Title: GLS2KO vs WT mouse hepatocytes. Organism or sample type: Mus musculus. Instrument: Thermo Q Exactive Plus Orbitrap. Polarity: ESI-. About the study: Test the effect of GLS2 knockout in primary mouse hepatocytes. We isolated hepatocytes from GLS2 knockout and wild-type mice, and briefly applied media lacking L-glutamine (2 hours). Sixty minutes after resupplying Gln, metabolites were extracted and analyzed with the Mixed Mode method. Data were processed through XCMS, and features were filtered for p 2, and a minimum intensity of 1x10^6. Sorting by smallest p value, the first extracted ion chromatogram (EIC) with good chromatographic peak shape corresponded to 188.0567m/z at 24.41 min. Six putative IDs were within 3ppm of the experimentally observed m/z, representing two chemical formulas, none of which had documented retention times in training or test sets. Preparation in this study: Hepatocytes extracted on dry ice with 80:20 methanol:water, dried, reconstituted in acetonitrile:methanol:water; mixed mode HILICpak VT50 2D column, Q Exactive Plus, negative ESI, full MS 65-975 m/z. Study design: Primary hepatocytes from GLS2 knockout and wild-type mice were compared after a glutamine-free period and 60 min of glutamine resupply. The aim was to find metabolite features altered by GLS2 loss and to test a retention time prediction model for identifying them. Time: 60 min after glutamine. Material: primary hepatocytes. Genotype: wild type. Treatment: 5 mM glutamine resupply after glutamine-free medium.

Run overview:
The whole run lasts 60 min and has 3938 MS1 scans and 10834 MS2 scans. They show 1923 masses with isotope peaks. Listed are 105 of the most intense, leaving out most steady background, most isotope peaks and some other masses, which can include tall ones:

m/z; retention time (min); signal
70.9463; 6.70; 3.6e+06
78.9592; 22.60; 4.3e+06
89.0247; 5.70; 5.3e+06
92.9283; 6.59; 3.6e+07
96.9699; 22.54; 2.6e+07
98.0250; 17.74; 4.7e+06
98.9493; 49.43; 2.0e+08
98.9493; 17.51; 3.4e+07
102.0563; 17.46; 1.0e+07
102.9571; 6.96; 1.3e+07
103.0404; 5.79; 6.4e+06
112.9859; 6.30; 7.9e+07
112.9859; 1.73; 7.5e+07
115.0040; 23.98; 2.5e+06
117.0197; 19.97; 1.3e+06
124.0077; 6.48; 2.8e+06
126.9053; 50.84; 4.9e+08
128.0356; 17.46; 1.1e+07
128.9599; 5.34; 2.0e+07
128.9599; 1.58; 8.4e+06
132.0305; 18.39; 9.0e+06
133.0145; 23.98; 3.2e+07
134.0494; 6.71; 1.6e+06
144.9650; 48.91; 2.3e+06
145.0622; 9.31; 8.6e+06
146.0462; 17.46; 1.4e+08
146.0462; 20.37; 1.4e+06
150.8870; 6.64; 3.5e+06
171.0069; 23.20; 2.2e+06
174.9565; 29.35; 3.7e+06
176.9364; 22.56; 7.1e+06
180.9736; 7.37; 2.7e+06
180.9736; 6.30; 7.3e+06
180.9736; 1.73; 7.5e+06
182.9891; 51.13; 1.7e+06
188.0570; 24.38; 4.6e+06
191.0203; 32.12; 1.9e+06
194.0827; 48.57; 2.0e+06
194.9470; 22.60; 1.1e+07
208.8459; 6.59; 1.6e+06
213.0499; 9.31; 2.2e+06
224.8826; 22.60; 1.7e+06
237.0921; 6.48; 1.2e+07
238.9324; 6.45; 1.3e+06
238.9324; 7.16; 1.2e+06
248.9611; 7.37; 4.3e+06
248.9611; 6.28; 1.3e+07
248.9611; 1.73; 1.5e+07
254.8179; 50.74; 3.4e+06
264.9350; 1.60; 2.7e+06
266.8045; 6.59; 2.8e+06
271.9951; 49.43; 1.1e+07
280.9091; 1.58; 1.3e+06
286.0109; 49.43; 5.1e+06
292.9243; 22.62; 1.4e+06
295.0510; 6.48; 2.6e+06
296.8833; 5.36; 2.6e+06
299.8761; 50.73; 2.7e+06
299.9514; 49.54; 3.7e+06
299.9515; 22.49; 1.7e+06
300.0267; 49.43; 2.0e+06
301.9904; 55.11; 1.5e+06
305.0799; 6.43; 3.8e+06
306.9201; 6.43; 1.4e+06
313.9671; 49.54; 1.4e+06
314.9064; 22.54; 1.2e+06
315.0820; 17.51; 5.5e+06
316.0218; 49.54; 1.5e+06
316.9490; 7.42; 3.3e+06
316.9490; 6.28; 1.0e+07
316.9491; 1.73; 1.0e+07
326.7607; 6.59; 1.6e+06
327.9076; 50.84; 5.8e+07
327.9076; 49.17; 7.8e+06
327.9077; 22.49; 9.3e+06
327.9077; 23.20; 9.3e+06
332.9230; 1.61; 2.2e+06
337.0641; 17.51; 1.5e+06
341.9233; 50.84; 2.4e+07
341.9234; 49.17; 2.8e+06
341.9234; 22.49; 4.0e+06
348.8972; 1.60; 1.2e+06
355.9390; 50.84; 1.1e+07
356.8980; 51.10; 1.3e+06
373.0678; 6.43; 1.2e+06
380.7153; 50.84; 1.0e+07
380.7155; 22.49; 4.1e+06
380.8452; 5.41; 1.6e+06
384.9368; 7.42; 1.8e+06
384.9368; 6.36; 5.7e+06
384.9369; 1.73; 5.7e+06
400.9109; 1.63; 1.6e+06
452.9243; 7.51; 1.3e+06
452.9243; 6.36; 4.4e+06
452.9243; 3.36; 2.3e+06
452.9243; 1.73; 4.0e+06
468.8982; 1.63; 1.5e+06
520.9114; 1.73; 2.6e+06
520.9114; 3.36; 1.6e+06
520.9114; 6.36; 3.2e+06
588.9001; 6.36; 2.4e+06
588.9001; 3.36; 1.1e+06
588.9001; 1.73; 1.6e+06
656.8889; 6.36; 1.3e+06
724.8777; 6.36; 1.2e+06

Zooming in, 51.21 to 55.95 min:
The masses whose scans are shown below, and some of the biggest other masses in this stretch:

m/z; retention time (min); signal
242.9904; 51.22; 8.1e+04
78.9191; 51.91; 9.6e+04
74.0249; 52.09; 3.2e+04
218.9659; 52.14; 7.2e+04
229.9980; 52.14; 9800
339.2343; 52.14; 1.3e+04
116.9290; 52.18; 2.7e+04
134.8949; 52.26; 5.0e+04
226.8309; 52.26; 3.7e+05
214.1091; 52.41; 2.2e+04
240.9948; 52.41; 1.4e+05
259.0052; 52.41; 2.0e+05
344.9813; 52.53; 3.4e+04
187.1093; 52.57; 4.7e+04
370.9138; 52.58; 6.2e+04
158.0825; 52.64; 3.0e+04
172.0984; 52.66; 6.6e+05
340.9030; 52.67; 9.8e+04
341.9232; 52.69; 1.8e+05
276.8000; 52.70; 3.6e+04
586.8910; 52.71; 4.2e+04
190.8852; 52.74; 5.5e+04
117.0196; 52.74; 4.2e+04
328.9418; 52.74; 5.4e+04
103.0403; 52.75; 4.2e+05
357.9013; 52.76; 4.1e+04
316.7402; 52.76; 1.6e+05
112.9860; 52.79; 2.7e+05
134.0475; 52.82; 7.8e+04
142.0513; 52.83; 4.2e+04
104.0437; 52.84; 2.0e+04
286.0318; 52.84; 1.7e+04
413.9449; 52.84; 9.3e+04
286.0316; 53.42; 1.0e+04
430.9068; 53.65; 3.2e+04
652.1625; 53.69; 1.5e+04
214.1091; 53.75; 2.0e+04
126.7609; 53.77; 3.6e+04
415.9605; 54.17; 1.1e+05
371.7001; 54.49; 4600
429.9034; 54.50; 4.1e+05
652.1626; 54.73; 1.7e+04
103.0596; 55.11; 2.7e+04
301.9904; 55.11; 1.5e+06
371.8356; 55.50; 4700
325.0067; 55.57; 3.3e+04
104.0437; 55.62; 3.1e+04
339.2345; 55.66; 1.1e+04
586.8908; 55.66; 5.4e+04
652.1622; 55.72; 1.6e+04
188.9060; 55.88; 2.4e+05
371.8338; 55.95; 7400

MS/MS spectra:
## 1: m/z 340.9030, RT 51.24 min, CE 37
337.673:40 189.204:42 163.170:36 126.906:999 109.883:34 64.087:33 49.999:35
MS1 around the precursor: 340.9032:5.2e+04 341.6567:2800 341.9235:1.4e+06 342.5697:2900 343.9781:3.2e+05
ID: Reads as inorganic or metal-containing ion. Estimated probability 0.65.

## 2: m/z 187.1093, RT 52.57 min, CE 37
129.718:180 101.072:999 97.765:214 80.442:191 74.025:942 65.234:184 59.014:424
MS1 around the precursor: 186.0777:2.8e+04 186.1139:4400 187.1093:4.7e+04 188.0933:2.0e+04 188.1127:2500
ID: Likely formula C8H16N2O3 ([M-H]-, ion C8H15N2O3-). Estimated probability 0.98. Likely class: Carboxylic acids and derivatives.
Assigned peaks:
- 101.072 C4H9N2O- (loss of C4H6O2)
- 74.025 C2H4NO2-
- 59.014 C2H3O2-

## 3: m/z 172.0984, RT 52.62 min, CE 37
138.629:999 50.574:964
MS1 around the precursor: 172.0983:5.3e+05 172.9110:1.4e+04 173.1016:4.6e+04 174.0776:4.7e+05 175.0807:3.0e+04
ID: The ion is C8H14NO3-. A better scan would help confirm this. Some main peaks are unassigned, so the spectrum may be mixed.

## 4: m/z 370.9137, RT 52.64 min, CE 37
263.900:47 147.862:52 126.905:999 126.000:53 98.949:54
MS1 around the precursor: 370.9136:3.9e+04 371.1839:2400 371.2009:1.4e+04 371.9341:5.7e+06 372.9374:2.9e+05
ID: Reads as inorganic or metal-containing ion. Estimated probability 0.65.

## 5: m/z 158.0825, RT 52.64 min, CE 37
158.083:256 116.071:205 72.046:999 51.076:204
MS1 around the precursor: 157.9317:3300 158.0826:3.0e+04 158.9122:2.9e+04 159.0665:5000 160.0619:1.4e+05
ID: Likely formula C7H13NO3 ([M-H]-, ion C7H12NO3-). Estimated probability 0.87.
Assigned peaks:
- 158.083 C7H12NO3- (precursor)
- 116.071 C5H10NO2- (loss of C2H2O)
- 72.046 C3H6NO- (loss of C4H6O2)

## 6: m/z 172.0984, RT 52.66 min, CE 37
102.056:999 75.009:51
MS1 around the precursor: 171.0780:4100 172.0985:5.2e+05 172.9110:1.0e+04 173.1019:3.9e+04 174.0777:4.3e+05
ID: Likely formula C8H15NO3 ([M-H]-, ion C8H14NO3-). Estimated probability 0.98. Likely class: Carboxylic acids and derivatives.
Assigned peaks:
- 102.056 C4H8NO2- (loss of C4H6O)
- 75.009 C2H3O3- (loss of C6H11N)

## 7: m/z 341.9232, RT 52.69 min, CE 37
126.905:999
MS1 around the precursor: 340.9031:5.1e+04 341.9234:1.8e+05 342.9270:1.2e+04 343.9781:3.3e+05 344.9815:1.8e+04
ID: Reads as inorganic or metal-containing ion. Estimated probability 0.65.

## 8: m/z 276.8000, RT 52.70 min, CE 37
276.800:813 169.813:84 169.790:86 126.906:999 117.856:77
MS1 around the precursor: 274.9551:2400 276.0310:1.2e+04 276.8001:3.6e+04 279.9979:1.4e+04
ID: Reads as inorganic or metal-containing ion. Estimated probability 0.65.

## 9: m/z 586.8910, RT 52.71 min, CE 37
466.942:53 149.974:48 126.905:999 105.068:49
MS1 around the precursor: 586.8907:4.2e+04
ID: Reads as inorganic or metal-containing ion. Estimated probability 0.65.

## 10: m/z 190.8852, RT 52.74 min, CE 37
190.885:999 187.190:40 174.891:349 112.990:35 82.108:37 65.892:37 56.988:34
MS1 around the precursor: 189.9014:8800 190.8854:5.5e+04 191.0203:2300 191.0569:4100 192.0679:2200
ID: Reads as inorganic or metal-containing ion. Estimated probability 0.65.

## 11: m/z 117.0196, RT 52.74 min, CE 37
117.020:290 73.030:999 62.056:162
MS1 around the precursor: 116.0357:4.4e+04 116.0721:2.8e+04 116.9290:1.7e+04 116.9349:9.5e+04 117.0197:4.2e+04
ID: The ion is C4H5O4-. A better scan would help confirm this. Estimated probability 0.98. The spectrum may be mixed.
Assigned peaks:
- 117.020 C4H5O4- (precursor)
- 73.030 C3H5O2- (loss of CO2)

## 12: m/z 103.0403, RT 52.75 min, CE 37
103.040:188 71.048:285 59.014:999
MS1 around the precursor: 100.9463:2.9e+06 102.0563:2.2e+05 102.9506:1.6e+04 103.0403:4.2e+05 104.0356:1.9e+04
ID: The ion is C4H7O3-. Estimated probability 1.00.
Assigned peaks:
- 103.040 C4H7O3- (precursor)
- 59.014 C2H3O2- (loss of C2H4O)

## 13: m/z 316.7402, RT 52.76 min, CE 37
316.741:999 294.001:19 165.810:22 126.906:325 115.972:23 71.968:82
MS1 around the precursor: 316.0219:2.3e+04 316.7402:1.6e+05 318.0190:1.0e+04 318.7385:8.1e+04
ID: Reads as inorganic or metal-containing ion. Estimated probability 0.65.

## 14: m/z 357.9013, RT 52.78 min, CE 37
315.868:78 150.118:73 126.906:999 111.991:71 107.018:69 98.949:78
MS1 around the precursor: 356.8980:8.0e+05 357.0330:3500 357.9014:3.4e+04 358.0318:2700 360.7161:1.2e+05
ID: Reads as inorganic or metal-containing ion. Estimated probability 0.65.

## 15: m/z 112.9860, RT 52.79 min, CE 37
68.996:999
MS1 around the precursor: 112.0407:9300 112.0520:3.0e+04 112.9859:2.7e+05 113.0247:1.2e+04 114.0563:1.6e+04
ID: Tentatively Trifluoroacetic acid, O=C(O)C(F)(F)F (C2HF3O2, [M-H]-). Estimated probability 0.59. Likely class: Carboxylic acids and derivatives. A better scan would help confirm this.
Assigned peaks:
- 68.996 CF3- (loss of CO2)
Structure candidates for C2HF3O2 [M-H]-, most likely first:
- 59% Trifluoroacetic acid, O=C(O)C(F)(F)F
- 7% 2,2-difluoro-2-hydroxyacetyl fluoride, O=C(F)C(O)(F)F
- 34% none of these

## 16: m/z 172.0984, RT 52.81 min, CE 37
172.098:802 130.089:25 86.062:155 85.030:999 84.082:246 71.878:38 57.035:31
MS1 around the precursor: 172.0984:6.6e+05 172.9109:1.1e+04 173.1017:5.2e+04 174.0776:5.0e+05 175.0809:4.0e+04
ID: Likely formula C8H15NO3 ([M-H]-, ion C8H14NO3-). Estimated probability 0.99.
Assigned peaks:
- 172.098 C8H14NO3- (precursor)
- 86.062 C4H8NO- (loss of C4H6O2)
- 85.030 C4H5O2- (loss of C4H9NO)
- 84.082 C5H10N- (loss of C3H4O3)
Structure candidates for C8H15NO3 [M-H]-, most likely first:
- 33% CC(C)(C(=O)O)N1CCOCC1
- 67% none of these

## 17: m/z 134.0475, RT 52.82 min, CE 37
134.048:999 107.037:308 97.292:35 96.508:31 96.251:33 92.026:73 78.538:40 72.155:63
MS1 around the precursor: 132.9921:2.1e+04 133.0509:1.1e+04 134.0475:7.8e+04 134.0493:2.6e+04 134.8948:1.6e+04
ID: The ion is C5H4N5-. Estimated probability 1.00.
Assigned peaks:
- 134.048 C5H4N5- (precursor)
- 107.037 C4H3N4- (loss of HCN)
- 92.026 C4H2N3- (loss of CH2N2)

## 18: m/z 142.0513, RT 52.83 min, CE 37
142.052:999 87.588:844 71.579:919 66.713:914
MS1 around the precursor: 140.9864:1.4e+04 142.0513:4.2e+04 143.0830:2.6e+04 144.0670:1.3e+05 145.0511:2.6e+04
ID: Best ion formula, uncertain: C6H8NO3-. Another ion of the same compound would help confirm this. Some main peaks are unassigned, so the spectrum may be mixed.

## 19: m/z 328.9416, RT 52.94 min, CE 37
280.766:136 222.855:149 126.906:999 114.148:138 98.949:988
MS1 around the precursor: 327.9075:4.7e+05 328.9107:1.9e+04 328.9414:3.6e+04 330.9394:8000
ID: Reads as inorganic or metal-containing ion. Estimated probability 0.65.

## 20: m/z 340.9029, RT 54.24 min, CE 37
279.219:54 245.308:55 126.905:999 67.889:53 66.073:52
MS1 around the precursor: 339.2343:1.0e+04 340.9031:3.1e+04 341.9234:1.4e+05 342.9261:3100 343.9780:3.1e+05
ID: Reads as inorganic or metal-containing ion. Estimated probability 0.65.

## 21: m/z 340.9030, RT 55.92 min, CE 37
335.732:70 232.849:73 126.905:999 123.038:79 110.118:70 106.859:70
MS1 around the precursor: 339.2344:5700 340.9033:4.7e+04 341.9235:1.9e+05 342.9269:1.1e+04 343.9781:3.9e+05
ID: Reads as inorganic or metal-containing ion. Estimated probability 0.65.

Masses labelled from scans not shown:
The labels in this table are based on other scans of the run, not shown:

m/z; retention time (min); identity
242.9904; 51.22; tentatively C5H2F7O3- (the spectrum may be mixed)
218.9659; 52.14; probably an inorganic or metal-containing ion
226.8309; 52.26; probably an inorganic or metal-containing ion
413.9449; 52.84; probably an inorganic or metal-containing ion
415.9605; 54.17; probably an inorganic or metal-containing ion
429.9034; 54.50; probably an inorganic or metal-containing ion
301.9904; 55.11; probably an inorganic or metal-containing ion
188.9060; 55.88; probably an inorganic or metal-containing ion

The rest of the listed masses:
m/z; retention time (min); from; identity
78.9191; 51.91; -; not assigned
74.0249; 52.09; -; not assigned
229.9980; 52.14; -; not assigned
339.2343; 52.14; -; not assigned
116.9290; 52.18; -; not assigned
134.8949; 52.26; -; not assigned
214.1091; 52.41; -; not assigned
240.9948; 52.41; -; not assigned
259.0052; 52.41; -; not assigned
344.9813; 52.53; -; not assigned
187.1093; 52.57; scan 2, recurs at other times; probably C8H16N2O3 [M-H]- (perhaps background, or a peak's tail)
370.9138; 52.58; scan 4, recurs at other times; probably an inorganic or metal-containing ion (perhaps background, or a peak's tail)
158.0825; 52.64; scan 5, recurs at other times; probably C7H13NO3 [M-H]- (perhaps background, or a peak's tail)
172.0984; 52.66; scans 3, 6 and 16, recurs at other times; probably C8H15NO3 [M-H]- (perhaps background, or a peak's tail)
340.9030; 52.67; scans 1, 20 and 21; probably an inorganic or metal-containing ion
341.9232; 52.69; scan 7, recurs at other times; probably an inorganic or metal-containing ion (perhaps background, or a peak's tail)
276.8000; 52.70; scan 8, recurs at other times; probably an inorganic or metal-containing ion (perhaps background, or a peak's tail)
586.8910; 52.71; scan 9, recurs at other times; probably an inorganic or metal-containing ion (perhaps background, or a peak's tail)
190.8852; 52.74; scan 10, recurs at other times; probably an inorganic or metal-containing ion (perhaps background, or a peak's tail)
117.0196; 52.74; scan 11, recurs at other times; probably C4H5O4- (the spectrum may be mixed) (perhaps background, or a peak's tail)
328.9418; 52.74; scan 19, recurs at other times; probably an inorganic or metal-containing ion (perhaps background, or a peak's tail)
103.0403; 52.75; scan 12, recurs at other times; C4H7O3- (perhaps background, or a peak's tail)
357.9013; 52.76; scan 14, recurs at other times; probably an inorganic or metal-containing ion (perhaps background, or a peak's tail)
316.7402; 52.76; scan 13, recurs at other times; probably an inorganic or metal-containing ion (perhaps background, or a peak's tail)
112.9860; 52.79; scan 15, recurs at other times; tentatively Trifluoroacetic acid, C2HF3O2 [M-H]-, usually a lab contaminant (perhaps background, or a peak's tail)
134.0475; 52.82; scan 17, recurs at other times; C5H4N5- (perhaps background, or a peak's tail)
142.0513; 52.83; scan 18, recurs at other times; tentatively C6H8NO3- (the spectrum may be mixed) (perhaps background, or a peak's tail)
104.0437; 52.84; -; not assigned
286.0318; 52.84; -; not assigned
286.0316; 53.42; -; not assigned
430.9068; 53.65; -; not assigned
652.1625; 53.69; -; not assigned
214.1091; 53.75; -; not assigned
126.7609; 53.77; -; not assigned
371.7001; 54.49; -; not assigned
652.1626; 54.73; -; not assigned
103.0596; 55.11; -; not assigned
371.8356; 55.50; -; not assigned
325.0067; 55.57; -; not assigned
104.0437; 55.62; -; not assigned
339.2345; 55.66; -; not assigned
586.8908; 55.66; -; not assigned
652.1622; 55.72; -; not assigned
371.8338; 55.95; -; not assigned